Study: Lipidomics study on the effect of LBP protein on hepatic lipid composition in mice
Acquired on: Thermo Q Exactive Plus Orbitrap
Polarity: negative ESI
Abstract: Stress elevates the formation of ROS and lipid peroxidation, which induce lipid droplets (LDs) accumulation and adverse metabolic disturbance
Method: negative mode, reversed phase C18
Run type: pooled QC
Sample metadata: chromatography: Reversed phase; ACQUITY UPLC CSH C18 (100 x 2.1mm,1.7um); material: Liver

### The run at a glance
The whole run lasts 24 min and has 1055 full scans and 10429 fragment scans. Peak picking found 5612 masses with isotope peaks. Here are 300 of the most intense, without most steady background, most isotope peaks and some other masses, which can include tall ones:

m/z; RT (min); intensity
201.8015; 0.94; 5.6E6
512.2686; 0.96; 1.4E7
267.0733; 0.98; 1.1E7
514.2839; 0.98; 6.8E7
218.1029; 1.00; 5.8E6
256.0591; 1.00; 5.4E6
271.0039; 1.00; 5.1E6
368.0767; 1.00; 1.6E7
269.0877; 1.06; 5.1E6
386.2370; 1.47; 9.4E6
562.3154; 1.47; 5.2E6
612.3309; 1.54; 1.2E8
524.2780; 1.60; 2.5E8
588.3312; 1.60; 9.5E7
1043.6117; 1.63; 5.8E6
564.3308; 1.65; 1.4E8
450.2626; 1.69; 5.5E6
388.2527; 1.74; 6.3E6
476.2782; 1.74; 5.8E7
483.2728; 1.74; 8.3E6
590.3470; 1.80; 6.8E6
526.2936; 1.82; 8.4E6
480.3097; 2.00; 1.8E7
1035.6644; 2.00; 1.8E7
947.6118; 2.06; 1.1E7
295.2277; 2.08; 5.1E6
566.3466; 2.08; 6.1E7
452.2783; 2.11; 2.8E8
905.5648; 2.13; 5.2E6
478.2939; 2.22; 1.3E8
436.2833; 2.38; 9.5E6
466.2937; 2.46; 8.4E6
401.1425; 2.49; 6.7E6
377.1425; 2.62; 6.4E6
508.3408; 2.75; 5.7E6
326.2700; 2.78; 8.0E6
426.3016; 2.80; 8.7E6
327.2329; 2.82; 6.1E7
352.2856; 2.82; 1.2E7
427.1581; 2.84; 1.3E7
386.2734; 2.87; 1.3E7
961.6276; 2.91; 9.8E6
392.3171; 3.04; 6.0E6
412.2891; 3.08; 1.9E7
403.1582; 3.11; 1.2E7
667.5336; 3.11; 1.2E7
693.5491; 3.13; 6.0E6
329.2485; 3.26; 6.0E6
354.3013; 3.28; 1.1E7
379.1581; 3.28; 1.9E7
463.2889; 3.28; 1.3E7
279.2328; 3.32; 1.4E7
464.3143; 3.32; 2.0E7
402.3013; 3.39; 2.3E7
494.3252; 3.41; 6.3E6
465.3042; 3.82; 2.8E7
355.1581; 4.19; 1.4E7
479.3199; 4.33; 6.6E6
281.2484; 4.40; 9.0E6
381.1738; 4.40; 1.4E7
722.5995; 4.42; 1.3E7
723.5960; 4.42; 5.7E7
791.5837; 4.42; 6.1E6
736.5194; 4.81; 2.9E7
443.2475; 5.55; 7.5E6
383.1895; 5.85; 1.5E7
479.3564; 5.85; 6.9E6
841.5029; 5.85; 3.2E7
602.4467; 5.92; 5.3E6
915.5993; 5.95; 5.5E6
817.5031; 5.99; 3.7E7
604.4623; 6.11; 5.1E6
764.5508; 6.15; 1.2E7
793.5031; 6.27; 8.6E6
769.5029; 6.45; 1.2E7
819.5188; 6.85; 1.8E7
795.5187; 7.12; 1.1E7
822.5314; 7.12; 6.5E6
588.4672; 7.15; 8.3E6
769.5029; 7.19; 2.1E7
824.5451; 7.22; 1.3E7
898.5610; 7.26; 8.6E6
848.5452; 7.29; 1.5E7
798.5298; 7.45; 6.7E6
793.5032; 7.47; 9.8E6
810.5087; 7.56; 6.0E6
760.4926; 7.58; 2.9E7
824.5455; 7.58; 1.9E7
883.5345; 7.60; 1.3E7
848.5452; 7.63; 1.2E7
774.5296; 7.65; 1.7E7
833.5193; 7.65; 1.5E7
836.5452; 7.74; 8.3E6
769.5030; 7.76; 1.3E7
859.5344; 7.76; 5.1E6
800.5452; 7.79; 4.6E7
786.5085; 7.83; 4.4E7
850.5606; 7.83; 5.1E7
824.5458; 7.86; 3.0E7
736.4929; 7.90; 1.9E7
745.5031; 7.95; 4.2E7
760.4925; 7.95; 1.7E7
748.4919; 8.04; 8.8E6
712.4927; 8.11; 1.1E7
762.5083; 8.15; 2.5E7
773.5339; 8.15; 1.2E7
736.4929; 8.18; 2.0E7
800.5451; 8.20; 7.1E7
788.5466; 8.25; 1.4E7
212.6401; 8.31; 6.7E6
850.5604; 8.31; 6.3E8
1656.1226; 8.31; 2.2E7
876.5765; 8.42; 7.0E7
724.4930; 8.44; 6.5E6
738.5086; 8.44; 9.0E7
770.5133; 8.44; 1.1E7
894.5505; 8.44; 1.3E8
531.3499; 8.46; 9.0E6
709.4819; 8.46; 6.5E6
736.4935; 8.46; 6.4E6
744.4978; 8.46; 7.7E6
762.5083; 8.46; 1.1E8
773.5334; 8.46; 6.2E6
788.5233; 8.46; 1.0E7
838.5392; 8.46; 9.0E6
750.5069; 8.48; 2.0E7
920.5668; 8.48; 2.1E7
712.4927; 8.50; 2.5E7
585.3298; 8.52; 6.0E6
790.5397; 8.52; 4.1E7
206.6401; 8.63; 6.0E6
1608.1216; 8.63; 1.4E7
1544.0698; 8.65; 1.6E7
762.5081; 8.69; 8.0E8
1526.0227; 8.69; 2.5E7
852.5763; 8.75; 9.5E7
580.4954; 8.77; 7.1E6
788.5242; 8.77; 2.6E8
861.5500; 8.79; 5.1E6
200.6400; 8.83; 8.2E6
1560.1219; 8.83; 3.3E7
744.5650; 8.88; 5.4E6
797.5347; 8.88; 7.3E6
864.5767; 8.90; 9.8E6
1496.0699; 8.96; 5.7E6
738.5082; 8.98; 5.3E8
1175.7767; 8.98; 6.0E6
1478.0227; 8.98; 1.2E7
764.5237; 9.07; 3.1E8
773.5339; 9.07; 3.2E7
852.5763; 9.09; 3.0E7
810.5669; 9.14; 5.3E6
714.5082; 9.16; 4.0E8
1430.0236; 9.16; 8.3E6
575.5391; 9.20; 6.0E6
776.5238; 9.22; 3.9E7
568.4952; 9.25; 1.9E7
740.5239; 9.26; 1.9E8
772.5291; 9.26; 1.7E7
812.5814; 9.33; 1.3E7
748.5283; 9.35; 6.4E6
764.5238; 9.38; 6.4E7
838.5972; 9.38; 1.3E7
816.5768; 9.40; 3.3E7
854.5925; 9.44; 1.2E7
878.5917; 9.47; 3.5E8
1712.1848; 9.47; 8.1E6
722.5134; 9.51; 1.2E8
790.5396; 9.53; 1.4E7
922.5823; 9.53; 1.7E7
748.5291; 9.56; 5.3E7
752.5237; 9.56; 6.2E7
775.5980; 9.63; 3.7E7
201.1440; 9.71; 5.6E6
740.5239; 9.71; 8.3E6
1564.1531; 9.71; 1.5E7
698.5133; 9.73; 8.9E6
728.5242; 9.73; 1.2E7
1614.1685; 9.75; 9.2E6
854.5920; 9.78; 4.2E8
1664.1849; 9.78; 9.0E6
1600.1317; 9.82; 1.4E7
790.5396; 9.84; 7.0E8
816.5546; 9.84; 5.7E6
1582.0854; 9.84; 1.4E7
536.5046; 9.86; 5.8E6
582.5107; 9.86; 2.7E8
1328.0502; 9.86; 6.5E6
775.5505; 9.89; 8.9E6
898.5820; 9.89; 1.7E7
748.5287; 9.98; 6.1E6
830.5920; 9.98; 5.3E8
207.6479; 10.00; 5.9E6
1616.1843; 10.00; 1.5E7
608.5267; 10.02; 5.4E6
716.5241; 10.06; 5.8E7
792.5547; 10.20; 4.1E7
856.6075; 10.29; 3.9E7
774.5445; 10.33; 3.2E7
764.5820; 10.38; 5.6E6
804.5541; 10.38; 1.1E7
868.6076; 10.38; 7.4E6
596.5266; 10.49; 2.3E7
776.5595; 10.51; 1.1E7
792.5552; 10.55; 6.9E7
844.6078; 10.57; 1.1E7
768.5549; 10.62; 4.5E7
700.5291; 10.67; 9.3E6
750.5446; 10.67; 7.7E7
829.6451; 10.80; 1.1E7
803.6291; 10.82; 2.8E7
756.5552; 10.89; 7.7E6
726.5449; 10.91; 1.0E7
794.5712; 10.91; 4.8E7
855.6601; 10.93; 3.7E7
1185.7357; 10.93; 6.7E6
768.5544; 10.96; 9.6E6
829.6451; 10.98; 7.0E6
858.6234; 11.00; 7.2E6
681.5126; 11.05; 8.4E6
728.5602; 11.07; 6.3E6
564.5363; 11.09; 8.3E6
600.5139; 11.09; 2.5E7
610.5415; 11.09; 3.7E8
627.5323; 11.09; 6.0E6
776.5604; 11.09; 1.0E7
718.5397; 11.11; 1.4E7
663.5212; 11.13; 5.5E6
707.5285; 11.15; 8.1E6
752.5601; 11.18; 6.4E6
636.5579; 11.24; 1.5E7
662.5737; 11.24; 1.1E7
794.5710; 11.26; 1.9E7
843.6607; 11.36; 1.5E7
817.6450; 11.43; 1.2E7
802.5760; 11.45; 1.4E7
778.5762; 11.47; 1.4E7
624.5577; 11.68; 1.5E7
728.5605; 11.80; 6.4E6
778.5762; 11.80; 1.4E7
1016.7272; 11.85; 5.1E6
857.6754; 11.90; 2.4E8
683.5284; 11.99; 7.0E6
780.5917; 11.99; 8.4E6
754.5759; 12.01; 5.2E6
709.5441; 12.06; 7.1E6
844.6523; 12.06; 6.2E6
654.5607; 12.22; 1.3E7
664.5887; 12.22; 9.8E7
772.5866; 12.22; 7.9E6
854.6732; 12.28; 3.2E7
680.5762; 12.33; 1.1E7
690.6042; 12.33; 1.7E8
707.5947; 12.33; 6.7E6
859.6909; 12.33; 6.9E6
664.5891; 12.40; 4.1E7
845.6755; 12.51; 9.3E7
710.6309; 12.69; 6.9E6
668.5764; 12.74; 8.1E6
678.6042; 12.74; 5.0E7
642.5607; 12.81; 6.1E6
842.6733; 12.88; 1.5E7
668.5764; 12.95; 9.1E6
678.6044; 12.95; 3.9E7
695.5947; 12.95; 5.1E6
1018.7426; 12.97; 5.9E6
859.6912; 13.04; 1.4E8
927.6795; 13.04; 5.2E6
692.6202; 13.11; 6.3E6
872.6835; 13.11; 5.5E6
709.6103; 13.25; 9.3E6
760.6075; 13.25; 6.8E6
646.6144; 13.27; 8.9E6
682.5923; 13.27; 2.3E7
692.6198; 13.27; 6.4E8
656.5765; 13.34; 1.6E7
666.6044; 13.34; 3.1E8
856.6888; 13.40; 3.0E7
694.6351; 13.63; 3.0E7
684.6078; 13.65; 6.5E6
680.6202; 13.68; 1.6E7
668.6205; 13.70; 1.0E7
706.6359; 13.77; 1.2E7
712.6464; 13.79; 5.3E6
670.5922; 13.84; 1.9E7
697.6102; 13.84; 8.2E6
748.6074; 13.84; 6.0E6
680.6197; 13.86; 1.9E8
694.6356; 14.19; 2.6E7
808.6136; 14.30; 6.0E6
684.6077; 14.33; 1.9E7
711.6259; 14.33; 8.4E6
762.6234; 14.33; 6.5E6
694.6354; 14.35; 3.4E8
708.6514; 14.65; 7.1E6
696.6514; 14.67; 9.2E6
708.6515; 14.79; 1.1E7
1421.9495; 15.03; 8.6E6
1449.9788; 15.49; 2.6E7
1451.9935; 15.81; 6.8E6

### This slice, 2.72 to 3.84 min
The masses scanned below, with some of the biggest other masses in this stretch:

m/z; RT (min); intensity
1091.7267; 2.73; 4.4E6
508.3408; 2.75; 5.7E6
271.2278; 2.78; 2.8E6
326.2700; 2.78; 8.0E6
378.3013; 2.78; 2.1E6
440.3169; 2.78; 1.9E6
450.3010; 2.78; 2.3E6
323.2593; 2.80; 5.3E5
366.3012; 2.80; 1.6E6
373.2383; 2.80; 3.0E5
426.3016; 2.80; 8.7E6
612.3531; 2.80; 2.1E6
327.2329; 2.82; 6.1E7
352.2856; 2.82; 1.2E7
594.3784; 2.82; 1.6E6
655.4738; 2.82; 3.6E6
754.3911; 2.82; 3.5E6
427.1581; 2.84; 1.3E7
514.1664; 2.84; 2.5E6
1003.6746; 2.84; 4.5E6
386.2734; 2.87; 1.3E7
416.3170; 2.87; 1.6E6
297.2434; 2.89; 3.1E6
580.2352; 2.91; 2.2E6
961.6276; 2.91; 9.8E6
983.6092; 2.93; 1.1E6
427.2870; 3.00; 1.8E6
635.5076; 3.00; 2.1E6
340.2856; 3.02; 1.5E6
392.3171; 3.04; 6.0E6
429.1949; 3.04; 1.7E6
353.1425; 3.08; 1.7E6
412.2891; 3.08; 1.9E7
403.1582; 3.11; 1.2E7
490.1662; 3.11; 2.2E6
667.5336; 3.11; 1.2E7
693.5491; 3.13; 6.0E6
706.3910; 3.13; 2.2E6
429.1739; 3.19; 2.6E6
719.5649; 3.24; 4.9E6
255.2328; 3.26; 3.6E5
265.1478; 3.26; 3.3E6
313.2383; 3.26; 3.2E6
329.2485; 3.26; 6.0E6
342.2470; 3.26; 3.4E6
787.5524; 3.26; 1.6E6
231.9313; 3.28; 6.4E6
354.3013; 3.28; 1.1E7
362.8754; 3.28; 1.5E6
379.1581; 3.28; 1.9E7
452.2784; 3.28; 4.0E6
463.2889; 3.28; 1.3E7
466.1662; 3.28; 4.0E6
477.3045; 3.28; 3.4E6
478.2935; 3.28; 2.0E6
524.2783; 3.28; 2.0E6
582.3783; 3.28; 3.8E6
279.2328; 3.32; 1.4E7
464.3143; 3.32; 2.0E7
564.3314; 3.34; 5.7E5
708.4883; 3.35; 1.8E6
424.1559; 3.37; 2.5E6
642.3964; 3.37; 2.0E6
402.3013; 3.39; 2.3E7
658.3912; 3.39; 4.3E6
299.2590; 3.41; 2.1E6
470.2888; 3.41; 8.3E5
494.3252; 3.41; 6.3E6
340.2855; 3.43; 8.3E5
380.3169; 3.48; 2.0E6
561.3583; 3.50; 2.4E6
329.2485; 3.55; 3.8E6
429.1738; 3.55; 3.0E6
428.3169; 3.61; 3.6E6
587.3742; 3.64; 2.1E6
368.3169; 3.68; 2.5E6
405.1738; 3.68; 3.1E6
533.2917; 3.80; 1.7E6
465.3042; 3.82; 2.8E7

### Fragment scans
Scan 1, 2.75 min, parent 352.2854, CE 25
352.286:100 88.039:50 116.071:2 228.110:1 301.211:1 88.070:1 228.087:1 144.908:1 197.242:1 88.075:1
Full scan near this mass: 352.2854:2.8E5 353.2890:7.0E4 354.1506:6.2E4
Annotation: Likely formula C21H39NO3 ([M-H]-, ion C21H38NO3-).

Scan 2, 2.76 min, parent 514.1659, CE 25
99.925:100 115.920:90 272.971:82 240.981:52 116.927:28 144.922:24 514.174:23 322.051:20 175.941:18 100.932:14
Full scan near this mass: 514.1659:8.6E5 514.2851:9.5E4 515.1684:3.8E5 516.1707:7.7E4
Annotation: Probably not a sample metabolite as such: iron adduct ion, FeC18H38N2O9S-. Estimated probability 0.54.

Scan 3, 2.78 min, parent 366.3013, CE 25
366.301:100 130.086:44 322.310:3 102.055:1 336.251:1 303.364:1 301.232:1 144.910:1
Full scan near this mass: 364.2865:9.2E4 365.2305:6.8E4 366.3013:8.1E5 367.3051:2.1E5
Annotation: Likely formula C22H41NO3 ([M-H]-, ion C22H40NO3-). Estimated probability 0.88.
Peaks: 130.086 C6H12NO2-; 322.310 C21H40NO- (CO2 lost); 366.301 C22H40NO3- (precursor)

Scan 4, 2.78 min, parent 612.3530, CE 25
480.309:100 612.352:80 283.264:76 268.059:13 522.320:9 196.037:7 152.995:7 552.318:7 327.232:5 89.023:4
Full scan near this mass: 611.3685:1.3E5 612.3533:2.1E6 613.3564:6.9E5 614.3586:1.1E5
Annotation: Tentative composition C28H55NO11P-. Another ion of the same compound would help confirm this. Estimated probability 0.68.
Peaks: 152.995 C3H6O5P-; 196.037 C5H11NO5P-; 268.059 C8H15NO7P-; 283.264 C18H35O2-; 327.232 C22H31O2-; 480.309 C23H47NO7P- (C5H8O4 lost); 522.320 C25H49NO8P- (C3H6O3 lost); 612.352 C28H55NO11P- (precursor)

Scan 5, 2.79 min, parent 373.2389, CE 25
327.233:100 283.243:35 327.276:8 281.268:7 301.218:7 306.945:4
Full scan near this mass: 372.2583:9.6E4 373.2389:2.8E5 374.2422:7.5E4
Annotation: The ion is C23H33O4-. Estimated probability 1.00.
Peaks: 283.243 C21H31- (C2H2O4 lost); 327.233 C22H31O2- (CH2O2 lost)

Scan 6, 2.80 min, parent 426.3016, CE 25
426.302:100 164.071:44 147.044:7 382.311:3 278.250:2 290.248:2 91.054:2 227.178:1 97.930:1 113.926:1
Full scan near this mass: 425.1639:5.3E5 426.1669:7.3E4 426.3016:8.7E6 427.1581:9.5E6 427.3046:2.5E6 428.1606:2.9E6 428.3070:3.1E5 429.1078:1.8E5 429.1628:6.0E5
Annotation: Tentatively the lipid FA 18:2 amide of phenylalanine (C27H41NO3, [M-H]-). Estimated probability 0.59.
Peaks: 91.054 C7H7-; 147.044 C9H7O2-; 164.071 C9H10NO2-; 278.250 C18H32NO- (C9H8O2 lost); 290.248 C19H32NO- (C8H8O2 lost); 382.311 C26H40NO- (CO2 lost); 426.302 C27H40NO3- (precursor)

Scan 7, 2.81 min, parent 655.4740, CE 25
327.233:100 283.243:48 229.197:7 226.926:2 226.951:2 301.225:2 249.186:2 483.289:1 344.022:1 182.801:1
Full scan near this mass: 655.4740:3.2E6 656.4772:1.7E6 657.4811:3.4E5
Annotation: The ion is C44H63O4-. Estimated probability 1.00.
Peaks: 229.197 C17H25-; 283.243 C21H31-; 327.233 C22H31O2-

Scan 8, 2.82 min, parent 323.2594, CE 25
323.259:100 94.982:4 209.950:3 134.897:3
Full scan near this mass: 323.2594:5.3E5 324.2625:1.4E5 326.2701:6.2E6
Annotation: Tentative composition C20H35O3-. This scan alone may not settle the call.

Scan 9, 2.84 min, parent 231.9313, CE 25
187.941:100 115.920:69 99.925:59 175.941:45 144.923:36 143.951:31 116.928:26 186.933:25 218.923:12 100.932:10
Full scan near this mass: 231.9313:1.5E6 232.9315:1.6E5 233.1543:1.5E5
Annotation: Likely inorganic or metal-containing ion. Estimated probability 0.80.

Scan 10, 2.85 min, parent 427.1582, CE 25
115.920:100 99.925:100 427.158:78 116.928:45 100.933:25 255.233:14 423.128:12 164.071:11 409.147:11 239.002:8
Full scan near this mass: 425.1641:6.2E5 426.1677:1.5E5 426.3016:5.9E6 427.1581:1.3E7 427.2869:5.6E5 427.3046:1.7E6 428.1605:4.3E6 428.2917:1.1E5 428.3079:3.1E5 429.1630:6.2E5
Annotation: Probably not a sample metabolite as such: iron adduct ion, FeC15H35N2O6S-. Estimated probability 0.59.

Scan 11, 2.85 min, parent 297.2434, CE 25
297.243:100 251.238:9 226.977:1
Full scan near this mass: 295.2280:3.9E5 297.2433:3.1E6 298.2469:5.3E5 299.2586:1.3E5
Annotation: The ion is C18H33O3-. This scan alone may not settle the call. Estimated probability 0.98.
Peaks: 251.238 C17H31O- (CH2O2 lost); 297.243 C18H33O3- (precursor)

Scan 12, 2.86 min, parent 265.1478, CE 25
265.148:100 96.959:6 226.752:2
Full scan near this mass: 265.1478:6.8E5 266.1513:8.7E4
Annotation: The ion is C12H25O4S-. This scan alone may not settle the call.

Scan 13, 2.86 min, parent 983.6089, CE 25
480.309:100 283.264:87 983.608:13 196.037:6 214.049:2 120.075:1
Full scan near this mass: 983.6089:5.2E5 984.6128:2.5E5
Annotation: Tentative composition C46H94N2NaO14P2-. Another ion of the same compound would help confirm this. Estimated probability 0.85.
Peaks: 283.264 C18H35O2-; 983.608 C46H94N2NaO14P2- (precursor)

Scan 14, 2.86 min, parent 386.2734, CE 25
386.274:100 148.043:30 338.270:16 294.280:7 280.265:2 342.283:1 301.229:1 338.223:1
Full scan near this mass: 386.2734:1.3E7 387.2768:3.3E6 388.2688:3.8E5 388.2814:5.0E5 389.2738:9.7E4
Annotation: [M-H]- of C21H41NO3S: Met-C16:0, CCCCCCCCCCCCCCCC(=O)NC(CCSC)C(=O)O, or an isomer much like it. Estimated probability 0.94.
Peaks: 148.043 C5H10NO2S-; 280.265 C18H34NO- (C3H6O2S lost); 294.280 C19H36NO- (C2H4O2S lost); 338.270 C20H36NO3- (CH4S lost); 342.283 C20H40NOS- (CO2 lost); 386.274 C21H40NO3S- (precursor)

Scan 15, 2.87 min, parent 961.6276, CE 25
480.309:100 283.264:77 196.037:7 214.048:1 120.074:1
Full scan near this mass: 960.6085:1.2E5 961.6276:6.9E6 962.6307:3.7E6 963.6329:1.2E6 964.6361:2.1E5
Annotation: The ion is C46H95N2O14P2-. Estimated probability 0.91.
Peaks: 196.037 C5H11NO5P-; 283.264 C18H35O2-; 480.309 C23H47NO7P-

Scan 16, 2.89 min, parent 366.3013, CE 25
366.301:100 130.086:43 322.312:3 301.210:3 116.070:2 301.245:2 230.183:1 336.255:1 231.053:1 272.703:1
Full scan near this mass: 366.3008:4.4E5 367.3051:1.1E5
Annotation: Likely formula C22H41NO3 ([M-H]-, ion C22H40NO3-). This scan alone may not settle the call. Estimated probability 0.83.
Peaks: 130.086 C6H12NO2-; 322.312 C21H40NO- (CO2 lost); 366.301 C22H40NO3- (precursor)

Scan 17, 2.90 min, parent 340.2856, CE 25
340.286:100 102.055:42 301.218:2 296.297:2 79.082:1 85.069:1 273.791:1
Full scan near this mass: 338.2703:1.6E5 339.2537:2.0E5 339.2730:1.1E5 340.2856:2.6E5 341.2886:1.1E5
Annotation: Tentative composition C20H38NO3-. Estimated probability 0.68.
Peaks: 102.055 C4H8NO2-; 340.286 C20H38NO3- (precursor)

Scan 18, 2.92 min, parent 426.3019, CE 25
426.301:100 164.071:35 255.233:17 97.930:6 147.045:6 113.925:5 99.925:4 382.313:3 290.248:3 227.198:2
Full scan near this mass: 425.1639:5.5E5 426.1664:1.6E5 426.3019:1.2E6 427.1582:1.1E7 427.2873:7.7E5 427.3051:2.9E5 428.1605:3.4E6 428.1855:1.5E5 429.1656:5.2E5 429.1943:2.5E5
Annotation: Tentatively the lipid FA 18:2 amide of phenylalanine (C27H41NO3, [M-H]-). Estimated probability 0.59.
Peaks: 147.045 C9H7O2-; 164.071 C9H10NO2-; 255.233 C16H31O2- (C11H9NO lost); 290.248 C19H32NO- (C8H8O2 lost); 426.301 C27H40NO3- (precursor)

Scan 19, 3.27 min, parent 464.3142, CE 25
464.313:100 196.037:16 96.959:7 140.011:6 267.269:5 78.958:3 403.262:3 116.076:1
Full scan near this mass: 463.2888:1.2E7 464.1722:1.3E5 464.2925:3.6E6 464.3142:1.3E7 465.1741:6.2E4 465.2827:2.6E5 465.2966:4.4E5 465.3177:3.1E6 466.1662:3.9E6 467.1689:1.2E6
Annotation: The ion is C23H47NO6P-. Estimated probability 1.00.
Peaks: 140.011 C2H7NO4P-; 196.037 C5H11NO5P-; 267.269 C18H35O- (C5H12NO5P lost); 403.262 C21H40O5P- (C2H7NO lost); 464.313 C23H47NO6P- (precursor)

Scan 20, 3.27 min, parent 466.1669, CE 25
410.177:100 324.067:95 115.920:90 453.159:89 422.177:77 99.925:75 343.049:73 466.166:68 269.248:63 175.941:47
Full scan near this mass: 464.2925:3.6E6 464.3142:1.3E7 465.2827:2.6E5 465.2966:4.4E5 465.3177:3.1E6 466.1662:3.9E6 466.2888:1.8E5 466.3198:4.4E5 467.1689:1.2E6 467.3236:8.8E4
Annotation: Mass differences fit CO2 to 422.177. Formula: undetermined. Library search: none.

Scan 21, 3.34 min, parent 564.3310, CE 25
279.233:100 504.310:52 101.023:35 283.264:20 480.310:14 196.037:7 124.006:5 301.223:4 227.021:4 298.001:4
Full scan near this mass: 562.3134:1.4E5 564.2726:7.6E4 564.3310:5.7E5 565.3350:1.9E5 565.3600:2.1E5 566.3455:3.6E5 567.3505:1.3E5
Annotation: LPC 18:2, C26H50NO7P, [M+HCOO]-; lysophosphatidylcholine by its class-specific fragments. Double-bond position and branching are not determined.
Peaks: 279.233 C18H31O2-; 283.264 C18H35O2-; 480.310 C23H47NO7P- (C4H4O2 lost); 504.310 C25H47NO7P- (C2H4O2 lost)

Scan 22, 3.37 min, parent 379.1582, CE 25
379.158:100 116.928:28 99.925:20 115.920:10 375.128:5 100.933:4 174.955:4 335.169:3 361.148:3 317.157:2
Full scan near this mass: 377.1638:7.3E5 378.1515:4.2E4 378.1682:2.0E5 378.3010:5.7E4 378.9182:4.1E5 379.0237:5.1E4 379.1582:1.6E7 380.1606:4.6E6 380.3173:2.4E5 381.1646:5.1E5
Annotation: Mass differences fit H2O to 361.148, CO2 to 335.169. Formula: undetermined. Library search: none.

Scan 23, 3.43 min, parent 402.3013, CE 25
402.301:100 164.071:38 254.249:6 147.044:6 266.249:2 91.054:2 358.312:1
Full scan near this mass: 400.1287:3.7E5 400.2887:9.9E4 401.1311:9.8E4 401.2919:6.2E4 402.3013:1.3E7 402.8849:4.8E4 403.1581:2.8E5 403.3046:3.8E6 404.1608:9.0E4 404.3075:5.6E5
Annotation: The ion is C25H40NO3-. Estimated probability 1.00.
Peaks: 147.044 C9H7O2-; 164.071 C9H10NO2-; 254.249 C16H32NO- (C9H8O2 lost); 266.249 C17H32NO- (C8H8O2 lost); 402.301 C25H40NO3- (precursor)

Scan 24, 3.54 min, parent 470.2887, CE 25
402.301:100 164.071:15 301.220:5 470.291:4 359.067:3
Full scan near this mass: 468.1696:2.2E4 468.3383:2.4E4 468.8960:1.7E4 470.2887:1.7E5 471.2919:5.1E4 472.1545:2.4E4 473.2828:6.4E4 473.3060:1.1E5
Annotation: Tentative composition C26H41NNaO5-. Another ion of the same compound would help confirm this. Estimated probability 0.51.
Peaks: 164.071 C9H10NO2-; 402.301 C25H40NO3- (CHNaO2 lost); 470.291 C26H41NNaO5- (precursor)

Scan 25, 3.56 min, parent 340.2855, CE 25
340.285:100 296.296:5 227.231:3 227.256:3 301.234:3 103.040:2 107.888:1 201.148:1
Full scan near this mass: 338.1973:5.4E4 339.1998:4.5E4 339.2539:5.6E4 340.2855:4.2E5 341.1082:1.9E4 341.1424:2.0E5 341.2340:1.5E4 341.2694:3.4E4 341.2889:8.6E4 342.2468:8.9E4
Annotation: Likely formula C20H39NO3 ([M-H]-, ion C20H38NO3-).

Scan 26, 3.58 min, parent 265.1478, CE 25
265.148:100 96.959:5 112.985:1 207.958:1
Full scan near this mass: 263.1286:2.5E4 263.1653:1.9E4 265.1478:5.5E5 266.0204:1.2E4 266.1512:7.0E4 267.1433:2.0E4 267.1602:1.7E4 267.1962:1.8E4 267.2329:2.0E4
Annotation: Tentative composition C12H25O4S-. Estimated probability 0.52.
Peaks: 96.959 HO4S- (C12H24 lost); 265.148 C12H25O4S- (precursor)

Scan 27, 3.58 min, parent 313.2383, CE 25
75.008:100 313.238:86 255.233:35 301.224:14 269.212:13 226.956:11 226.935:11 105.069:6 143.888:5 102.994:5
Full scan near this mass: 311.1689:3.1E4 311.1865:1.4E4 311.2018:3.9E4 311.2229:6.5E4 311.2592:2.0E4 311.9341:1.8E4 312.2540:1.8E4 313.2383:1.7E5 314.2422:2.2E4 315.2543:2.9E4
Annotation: The ion is C18H33O4-. This scan alone may not settle the call.

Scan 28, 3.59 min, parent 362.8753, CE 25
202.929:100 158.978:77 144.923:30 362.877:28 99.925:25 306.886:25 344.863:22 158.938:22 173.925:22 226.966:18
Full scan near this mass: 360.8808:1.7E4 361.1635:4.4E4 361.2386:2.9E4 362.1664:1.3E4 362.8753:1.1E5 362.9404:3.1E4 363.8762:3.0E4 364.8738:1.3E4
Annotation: Likely inorganic or metal-containing ion. Estimated probability 0.80.

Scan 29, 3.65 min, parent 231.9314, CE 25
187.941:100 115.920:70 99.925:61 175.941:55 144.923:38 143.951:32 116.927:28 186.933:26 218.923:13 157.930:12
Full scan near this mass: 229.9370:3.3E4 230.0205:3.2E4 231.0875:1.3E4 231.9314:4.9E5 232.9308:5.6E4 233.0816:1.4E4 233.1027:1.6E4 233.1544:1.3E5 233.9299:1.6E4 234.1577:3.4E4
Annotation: Likely inorganic or metal-containing ion. Estimated probability 0.80.

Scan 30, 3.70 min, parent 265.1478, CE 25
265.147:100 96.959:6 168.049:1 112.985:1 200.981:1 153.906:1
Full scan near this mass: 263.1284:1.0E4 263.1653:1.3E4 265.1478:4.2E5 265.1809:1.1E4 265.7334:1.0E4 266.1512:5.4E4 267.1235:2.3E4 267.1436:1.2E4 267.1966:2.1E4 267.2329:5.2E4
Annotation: Tentative composition C12H25O4S-.

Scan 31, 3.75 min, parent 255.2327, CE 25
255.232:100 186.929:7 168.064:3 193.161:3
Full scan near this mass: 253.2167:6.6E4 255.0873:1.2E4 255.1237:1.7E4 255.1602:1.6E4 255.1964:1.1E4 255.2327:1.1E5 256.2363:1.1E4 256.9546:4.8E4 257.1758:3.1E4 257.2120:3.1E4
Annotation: Tentative composition C16H31O2-. This scan alone may not settle the call.

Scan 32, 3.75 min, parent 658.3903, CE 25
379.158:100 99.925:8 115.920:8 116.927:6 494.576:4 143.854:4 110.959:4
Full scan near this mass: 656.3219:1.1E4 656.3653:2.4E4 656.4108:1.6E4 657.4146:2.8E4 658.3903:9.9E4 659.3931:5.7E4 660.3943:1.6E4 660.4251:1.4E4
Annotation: Candidate ion formulas, none certain: C44H52NO4- 0.30. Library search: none.

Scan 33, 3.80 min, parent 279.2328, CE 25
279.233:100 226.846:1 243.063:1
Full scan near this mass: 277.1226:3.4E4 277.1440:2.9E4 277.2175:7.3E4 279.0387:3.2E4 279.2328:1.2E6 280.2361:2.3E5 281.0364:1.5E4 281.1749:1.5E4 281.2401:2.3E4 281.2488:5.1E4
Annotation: Tentative composition C18H31O2-. This scan alone may not settle the call.

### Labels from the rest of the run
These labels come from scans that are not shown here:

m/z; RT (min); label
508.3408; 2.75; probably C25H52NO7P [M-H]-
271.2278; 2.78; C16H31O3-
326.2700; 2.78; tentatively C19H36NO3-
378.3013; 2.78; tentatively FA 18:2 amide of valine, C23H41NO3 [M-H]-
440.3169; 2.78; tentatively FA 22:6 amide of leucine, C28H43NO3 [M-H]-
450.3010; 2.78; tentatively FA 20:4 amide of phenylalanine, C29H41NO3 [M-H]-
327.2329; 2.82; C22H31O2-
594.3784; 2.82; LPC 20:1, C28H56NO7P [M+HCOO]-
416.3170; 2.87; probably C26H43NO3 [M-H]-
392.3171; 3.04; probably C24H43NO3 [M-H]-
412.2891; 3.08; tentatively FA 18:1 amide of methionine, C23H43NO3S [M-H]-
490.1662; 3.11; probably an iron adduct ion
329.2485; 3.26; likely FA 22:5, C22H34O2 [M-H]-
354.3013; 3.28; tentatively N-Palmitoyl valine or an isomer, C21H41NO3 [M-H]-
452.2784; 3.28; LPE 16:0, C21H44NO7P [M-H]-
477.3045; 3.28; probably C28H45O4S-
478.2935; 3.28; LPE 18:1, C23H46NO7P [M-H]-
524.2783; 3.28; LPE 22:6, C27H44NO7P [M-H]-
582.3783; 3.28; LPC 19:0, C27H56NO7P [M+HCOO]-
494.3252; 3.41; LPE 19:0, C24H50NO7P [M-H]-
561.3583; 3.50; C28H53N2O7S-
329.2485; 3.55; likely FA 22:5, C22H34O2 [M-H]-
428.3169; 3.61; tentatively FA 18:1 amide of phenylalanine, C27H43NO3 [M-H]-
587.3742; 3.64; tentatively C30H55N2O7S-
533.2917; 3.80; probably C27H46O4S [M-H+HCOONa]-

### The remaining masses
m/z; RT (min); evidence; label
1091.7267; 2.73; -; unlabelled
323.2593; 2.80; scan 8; tentatively C20H35O3-
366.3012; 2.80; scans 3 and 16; probably C22H41NO3 [M-H]-
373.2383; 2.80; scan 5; C23H33O4-
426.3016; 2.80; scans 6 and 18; tentatively FA 18:2 amide of phenylalanine, C27H41NO3 [M-H]-
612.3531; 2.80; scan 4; tentatively C28H55NO11P-
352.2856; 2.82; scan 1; probably C21H39NO3 [M-H]-
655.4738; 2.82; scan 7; C44H63O4-
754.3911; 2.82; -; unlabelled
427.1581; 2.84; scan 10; probably an iron adduct ion
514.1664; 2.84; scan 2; probably an iron adduct ion
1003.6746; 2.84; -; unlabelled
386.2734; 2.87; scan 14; Met-C16:0 or an isomer, C21H41NO3S [M-H]-
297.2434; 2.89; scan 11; probably C18H33O3-
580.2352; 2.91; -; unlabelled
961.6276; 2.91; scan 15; C46H95N2O14P2-
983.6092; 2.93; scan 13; tentatively C46H94N2NaO14P2-
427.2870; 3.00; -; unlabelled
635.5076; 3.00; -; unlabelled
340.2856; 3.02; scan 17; tentatively C20H38NO3-
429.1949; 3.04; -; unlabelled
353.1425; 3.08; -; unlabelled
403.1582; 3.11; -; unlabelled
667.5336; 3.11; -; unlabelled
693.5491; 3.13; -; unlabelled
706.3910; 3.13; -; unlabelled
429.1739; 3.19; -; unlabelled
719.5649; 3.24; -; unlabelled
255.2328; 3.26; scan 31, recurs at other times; tentatively C16H31O2- (perhaps background, or a peak's tail)
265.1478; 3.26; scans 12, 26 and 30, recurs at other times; probably C12H25O4S- (perhaps background, or a peak's tail)
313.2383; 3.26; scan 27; probably C18H33O4-
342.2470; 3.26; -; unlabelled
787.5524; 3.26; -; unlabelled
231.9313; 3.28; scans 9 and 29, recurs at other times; probably an inorganic or metal-containing ion (perhaps background, or a peak's tail)
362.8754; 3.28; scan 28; probably an inorganic or metal-containing ion
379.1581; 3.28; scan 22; unlabelled
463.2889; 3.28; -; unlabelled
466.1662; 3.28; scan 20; unlabelled
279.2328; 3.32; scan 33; tentatively C18H31O2-
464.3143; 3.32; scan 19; C23H47NO6P-
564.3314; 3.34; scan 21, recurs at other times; LPC 18:2, C26H50NO7P [M+HCOO]- (perhaps background, or a peak's tail)
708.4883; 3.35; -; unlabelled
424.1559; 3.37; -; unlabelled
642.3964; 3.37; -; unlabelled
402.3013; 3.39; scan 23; C25H40NO3-
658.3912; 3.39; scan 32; unlabelled
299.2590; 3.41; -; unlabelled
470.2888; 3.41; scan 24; tentatively C26H41NNaO5-
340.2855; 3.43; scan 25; probably C20H39NO3 [M-H]-
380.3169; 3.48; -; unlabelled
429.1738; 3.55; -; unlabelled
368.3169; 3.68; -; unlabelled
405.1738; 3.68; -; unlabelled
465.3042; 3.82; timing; probably [M-H]- of the molecule that gives 533.2917 (C27H46O4S)

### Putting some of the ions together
- At 3.80 min, 2 masses probably come from one molecule, C27H46O4S: 533.2917 [M-H+HCOONa]- and 465.3042 [M-H]-.